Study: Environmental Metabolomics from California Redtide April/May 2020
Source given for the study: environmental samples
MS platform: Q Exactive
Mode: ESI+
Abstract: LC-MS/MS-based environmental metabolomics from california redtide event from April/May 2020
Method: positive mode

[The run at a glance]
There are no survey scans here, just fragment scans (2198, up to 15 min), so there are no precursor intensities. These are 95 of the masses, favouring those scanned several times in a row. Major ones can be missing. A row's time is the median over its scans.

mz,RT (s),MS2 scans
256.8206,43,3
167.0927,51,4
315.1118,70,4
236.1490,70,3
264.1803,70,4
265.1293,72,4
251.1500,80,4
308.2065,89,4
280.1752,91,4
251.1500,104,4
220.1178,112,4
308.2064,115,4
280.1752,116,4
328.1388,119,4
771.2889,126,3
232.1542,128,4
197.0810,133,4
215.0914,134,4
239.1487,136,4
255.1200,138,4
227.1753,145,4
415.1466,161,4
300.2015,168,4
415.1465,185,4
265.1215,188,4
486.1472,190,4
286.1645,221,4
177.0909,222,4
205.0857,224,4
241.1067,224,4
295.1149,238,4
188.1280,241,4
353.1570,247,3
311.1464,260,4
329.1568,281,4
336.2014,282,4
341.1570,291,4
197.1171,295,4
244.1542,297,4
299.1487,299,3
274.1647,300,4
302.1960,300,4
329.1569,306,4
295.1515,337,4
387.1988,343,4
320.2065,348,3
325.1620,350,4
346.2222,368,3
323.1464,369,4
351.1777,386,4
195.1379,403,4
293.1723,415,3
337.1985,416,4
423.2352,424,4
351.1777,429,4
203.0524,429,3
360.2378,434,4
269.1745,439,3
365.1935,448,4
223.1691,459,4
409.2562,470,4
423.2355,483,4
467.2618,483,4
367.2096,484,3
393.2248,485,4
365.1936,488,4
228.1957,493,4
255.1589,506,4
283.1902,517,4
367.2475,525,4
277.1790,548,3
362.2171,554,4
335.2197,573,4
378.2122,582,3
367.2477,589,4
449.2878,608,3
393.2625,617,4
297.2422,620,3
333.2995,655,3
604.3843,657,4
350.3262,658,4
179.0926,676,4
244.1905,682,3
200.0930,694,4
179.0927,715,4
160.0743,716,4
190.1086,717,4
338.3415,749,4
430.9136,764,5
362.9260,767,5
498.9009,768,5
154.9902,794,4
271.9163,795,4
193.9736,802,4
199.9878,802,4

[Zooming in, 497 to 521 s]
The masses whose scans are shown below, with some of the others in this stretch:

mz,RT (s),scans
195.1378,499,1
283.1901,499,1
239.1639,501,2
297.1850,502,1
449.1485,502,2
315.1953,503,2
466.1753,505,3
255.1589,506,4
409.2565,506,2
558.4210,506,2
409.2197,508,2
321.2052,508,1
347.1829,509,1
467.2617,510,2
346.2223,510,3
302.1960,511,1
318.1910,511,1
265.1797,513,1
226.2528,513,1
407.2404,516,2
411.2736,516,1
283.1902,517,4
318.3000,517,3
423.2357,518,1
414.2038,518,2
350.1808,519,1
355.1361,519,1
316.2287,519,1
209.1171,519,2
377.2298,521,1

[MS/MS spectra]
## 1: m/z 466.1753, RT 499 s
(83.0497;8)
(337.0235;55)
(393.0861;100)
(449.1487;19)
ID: Tentative composition C19H34NO8P2+. Another ion of the same compound would help confirm this.

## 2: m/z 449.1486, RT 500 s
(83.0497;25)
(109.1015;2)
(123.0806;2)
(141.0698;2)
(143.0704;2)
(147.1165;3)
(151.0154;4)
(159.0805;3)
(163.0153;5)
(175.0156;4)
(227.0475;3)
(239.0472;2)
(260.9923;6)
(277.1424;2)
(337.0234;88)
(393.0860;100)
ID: Fragment formulas: 393.0860 C15H23O8P2+, 337.0234 C11H15O8P2+, 260.9923 C5H11O8P2+, 163.0153 C5H8O4P+, 83.0497 C5H7O+. Likely formula C19H30O8P2 ([M+H]+, ion C19H31O8P2+).
Candidates for C19H30O8P2 [M+H]+, with the chance of each:
CC(C)(C)c1ccc(OP2(=O)OCC3(COP(=O)(O)OC3)CO2)c(C(C)(C)C)c1, p=0.51
other, p=0.49

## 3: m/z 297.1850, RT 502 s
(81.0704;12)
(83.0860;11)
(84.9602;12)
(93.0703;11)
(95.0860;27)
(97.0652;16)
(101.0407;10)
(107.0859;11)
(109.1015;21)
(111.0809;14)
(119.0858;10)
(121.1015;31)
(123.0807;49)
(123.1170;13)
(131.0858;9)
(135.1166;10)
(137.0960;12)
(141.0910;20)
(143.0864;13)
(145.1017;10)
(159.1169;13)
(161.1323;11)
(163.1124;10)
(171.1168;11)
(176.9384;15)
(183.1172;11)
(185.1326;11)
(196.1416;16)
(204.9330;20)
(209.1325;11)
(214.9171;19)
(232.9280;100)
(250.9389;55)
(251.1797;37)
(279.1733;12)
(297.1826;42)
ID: Fragment formulas: 251.1797 C19H23+, 95.0860 C7H11+. Composition C20H25O2+; not identified further.

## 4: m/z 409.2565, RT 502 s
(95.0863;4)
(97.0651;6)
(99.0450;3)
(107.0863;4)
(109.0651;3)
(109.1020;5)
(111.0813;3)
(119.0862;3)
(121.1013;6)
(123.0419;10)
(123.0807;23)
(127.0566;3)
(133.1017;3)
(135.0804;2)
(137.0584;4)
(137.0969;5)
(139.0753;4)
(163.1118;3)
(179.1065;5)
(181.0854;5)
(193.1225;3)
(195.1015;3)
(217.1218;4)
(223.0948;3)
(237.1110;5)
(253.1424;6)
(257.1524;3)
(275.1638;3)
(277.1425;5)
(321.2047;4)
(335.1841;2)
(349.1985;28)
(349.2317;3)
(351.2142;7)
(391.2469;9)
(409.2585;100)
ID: Mass differences fit H2O to 391.2469. Low-mass fragments fit 163.1118 C11H15O+, 133.1017 C10H13+, 119.0862 C9H11+, 109.0651 C7H9O+, 97.0651 C6H9O+.

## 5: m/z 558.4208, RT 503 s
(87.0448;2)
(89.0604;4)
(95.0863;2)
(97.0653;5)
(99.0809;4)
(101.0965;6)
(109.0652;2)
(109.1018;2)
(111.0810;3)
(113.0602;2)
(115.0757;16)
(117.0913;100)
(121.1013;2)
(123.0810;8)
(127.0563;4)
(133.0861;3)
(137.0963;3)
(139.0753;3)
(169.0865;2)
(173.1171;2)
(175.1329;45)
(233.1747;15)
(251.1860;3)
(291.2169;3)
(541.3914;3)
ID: Fragments: 175.1329 C9H19O3+, 117.0913 C6H13O2+. [M+NH4]+ of C27H56O10; best candidate, uncertain: PPG (9), CC(O)COC(C)COC(C)COC(C)COC(C)COC(C)COC(C)COC(C)COC(C)CO.
Candidates for C27H56O10 [M+NH4]+, with the chance of each:
PPG (9), CC(O)COC(C)COC(C)COC(C)COC(C)COC(C)COC(C)COC(C)COC(C)CO, p=0.65
other, p=0.35

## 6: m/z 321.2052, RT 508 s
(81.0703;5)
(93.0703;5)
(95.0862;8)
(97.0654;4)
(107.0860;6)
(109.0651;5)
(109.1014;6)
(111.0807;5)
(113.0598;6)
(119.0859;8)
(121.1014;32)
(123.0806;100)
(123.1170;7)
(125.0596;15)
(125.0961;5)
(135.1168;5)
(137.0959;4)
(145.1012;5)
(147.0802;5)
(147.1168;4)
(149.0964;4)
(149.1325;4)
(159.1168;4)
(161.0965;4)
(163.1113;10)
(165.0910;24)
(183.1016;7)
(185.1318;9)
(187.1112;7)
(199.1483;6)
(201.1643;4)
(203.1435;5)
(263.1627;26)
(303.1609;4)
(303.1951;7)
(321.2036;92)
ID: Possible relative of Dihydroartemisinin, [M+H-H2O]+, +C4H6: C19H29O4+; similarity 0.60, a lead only. Tentative formulas, best first: C19H29O4+ 0.75. Top candidate: [M+H]+ of C19H28O4. Low-mass fragments fit 125.0596 C7H9O2+, 123.1170 C9H15+, 119.0859 C9H11+, 109.1014 C8H13+, 95.0862 C7H11+.

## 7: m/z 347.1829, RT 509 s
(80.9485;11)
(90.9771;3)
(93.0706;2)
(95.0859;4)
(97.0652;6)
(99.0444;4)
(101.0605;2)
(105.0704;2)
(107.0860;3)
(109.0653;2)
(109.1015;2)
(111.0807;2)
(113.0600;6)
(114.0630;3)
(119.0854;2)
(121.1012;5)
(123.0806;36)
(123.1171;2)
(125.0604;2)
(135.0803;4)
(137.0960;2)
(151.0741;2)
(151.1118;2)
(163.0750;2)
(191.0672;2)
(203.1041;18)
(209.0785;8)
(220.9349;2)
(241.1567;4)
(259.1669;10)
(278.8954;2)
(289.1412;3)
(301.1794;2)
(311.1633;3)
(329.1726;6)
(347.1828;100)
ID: Fragments: 329.1726 C18H26NaO4+, 259.1669 C15H24NaO2+, 209.0785 C9H14NaO4+, 203.1041 C11H16NaO2+, 113.0600 C6H9O2+, 97.0652 C6H9O+. Likely formula C18H28O5 ([M+Na]+, ion C18H28NaO5+).

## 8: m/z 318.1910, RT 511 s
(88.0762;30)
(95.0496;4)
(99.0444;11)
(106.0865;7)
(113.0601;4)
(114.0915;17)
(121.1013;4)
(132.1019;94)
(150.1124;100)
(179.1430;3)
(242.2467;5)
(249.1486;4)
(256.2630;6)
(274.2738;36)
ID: Tentative composition C15H28NO6+. The call may need more than this one scan.

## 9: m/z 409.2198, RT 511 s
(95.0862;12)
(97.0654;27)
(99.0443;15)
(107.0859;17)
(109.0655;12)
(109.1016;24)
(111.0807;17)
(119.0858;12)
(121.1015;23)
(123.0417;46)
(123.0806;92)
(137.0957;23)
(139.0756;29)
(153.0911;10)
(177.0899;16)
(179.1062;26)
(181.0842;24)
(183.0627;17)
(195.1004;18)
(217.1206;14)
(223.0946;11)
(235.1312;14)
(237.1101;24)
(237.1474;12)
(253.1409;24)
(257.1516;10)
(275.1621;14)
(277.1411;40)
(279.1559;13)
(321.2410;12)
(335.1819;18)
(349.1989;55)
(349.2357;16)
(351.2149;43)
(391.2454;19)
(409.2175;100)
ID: Fragments: 351.2149 C18H32NaO5+, 349.1989 C18H30NaO5+, 277.1411 C14H22NaO4+, 139.0756 C8H11O2+, 123.0417 C5H8NaO2+, 97.0654 C6H9O+. Likely formula C20H34O7 ([M+Na]+, ion C20H34NaO7+).

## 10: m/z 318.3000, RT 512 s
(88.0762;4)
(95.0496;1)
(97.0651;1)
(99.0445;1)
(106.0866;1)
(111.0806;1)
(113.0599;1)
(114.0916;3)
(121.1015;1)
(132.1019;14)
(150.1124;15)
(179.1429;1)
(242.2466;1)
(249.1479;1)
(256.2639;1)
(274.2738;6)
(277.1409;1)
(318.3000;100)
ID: Assigned product ions: 274.2738 C16H36NO2+, 150.1124 C6H16NO3+, 132.1019 C6H14NO2+, 114.0916 C6H12NO+, 99.0445 C5H7O2+, 88.0762 C4H10NO+. Likely formula C18H40NO3 ([M]+, ion C18H40NO3+). Likely class: Organonitrogen compounds.
Candidates for C18H40NO3 [M]+, with the chance of each:
dodecyl-tris(2-hydroxyethyl)azanium, CCCCCCCCCCCC[N+](CCO)(CCO)CCO, p=0.49
other, p=0.51

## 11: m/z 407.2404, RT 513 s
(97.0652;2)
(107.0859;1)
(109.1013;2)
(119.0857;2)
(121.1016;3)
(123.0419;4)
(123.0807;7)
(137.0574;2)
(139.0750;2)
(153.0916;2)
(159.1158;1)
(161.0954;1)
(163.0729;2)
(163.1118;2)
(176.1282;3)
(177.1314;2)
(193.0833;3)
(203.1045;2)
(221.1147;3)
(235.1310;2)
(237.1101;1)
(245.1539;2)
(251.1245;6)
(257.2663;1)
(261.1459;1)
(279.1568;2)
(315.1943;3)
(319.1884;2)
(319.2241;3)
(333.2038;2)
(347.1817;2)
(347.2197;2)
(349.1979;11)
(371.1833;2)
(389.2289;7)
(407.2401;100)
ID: Assigned ions: 319.2241 C18H32NaO3+, 315.1943 C18H28NaO3+, 221.1147 C11H18NaO3+, 193.0833 C9H14NaO3+, 163.0729 C8H12NaO2+, 123.0419 C5H8NaO2+. Likely formula C21H36O6 ([M+Na]+, ion C21H36NaO6+).

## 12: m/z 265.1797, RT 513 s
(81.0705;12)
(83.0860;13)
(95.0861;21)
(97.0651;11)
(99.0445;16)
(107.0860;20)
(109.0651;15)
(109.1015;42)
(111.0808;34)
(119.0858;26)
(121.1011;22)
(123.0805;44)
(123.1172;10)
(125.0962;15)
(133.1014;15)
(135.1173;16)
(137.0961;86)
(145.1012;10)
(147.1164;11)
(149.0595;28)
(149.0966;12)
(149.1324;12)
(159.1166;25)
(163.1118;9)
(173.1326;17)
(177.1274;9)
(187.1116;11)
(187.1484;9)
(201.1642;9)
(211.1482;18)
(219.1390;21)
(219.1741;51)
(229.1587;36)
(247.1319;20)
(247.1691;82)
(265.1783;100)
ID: Mass differences fit H2O to 247.1691, 2 H2O to 229.1587, CH2O2 to 219.1741, C2H6O to 219.1390. Low-mass fragments fit 119.0858 C9H11+, 111.0808 C7H11O+, 109.1015 C8H13+, 107.0860 C8H11+, 95.0861 C7H11+.

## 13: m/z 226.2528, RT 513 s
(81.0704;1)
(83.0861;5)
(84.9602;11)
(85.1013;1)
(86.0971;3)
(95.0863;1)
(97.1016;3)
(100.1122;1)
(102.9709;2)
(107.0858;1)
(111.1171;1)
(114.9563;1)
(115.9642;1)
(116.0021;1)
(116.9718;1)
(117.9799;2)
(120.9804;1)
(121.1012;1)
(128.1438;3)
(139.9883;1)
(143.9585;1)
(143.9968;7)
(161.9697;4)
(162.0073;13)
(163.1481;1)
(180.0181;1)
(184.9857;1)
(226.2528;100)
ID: Assigned product ions: 128.1438 C8H18N+, 111.1171 C8H15+, 97.1016 C7H13+, 95.0863 C7H11+, 86.0971 C5H12N+, 83.0861 C6H11+. Tentative composition C15H32N+.

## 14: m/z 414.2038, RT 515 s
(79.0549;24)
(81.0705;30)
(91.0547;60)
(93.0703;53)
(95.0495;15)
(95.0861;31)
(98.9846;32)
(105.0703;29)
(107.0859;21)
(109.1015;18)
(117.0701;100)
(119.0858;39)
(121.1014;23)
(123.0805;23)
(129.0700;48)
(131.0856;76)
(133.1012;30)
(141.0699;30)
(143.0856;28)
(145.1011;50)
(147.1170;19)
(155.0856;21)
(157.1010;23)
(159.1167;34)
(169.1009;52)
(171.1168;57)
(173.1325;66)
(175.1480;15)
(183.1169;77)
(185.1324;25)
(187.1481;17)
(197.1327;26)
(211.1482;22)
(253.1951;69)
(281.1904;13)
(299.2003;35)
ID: Low-mass fragments fit 173.1325 C13H17+, 171.1168 C13H15+, 131.0856 C10H11+, 117.0701 C9H9+, 91.0547 C7H7+. Possible markers: 91.0547 (benzyl or tropylium).

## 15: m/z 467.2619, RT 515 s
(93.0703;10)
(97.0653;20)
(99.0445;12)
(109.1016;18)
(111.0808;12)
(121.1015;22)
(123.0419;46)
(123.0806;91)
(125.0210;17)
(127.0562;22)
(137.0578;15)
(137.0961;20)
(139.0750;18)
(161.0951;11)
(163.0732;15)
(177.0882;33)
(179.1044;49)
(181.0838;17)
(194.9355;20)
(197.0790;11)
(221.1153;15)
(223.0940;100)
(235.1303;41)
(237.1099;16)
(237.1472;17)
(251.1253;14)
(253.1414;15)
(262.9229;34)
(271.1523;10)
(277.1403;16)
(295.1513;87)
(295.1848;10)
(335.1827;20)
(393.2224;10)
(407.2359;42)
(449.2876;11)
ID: Fragments: 295.1513 C14H24NaO5+, 223.0940 C10H16NaO4+, 179.1044 C9H16NaO2+. Tentative composition C23H40NaO8+.

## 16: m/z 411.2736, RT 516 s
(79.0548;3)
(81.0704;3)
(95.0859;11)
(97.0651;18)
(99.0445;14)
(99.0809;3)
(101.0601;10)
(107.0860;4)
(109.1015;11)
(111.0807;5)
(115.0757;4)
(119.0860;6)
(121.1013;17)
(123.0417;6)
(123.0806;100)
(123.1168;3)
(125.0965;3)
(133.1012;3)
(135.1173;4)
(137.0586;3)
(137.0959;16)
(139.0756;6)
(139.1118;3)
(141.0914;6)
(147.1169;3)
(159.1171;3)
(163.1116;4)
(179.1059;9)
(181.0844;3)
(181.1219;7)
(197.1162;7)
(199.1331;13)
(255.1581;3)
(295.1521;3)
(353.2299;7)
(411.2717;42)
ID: Fragment formulas: 199.1331 C11H19O3+, 109.1015 C8H13+, 99.0445 C5H7O2+, 97.0651 C6H9O+. Tentative composition C23H39O6+.

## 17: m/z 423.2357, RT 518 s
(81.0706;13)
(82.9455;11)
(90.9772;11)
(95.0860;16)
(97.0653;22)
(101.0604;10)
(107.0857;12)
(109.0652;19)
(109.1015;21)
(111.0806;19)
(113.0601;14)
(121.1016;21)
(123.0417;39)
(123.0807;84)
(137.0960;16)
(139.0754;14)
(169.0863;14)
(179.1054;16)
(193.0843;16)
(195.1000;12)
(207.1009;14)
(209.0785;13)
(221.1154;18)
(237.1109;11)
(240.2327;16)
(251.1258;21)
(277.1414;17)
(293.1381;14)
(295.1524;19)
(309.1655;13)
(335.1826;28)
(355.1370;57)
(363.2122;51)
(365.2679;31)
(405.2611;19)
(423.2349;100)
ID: Tentative composition C21H36NaO7+. Another ion of the same compound would help confirm this.

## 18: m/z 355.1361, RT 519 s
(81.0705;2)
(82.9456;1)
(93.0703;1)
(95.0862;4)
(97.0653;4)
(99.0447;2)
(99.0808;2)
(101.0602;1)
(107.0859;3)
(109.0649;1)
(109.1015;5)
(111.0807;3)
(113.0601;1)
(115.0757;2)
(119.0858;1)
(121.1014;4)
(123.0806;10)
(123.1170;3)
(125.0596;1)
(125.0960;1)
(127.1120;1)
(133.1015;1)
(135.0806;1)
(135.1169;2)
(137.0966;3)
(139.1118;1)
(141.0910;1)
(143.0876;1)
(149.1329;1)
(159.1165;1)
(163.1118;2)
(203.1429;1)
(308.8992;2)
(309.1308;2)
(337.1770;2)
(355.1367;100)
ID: Likely formula C15H24O8 ([M+Na]+, ion C15H24NaO8+). Another ion of the same compound would help confirm this.

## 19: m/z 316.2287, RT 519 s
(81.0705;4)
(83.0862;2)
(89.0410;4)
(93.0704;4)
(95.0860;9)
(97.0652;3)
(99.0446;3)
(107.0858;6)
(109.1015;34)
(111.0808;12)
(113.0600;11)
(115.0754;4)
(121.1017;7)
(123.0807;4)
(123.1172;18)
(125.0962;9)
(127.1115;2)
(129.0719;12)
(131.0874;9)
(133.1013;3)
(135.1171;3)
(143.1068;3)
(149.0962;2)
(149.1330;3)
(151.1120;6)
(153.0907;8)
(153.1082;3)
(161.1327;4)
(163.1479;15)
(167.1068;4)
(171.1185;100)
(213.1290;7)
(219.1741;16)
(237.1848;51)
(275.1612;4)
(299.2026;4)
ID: Low-mass fragments fit 123.1172 C9H15+, 113.0600 C6H9O2+, 111.0808 C7H11O+, 109.1015 C8H13+, 95.0860 C7H11+.

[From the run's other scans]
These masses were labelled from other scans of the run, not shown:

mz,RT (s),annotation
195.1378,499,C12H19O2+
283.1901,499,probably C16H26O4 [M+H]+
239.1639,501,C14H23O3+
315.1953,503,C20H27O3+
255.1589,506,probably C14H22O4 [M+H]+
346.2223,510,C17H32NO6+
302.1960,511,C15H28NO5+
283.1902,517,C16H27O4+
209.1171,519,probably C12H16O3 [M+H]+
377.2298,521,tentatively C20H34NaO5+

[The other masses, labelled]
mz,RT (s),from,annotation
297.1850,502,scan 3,C20H25O2+
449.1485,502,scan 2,probably C19H30O8P2 [M+H]+
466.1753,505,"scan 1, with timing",probably [M+NH4]+ of the molecule that gives 449.1485 (C19H30O8P2)
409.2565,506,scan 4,unknown
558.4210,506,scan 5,"tentatively PPG (9), C27H56O10 [M+NH4]+, usually a lab contaminant"
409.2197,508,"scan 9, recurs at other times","probably C20H34O7 [M+Na]+ (perhaps background, or a peak's tail)"
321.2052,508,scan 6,unknown
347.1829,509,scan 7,probably C18H28O5 [M+Na]+
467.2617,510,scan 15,tentatively C23H40NaO8+
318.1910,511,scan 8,tentatively C15H28NO6+
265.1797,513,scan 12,unknown
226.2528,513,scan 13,tentatively C15H32N+
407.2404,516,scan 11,probably C21H36O6 [M+Na]+
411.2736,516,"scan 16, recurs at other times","tentatively C23H39O6+ (perhaps background, or a peak's tail)"
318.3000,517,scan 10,probably C18H40NO3 [M]+
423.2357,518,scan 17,tentatively C21H36NaO7+
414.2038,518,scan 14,unknown
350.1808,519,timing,probably [M+NH4]+ of the molecule that gives 355.1361 (C15H24O8)
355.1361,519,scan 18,probably C15H24O8 [M+Na]+
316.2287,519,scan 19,unknown

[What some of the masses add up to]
- At 502 s, 2 masses probably come from one molecule, C19H30O8P2: 449.1485 [M+H]+ and 466.1753 [M+NH4]+.
- At 519 s, 2 masses probably come from one molecule, C15H24O8: 355.1361 [M+Na]+ and 350.1808 [M+NH4]+.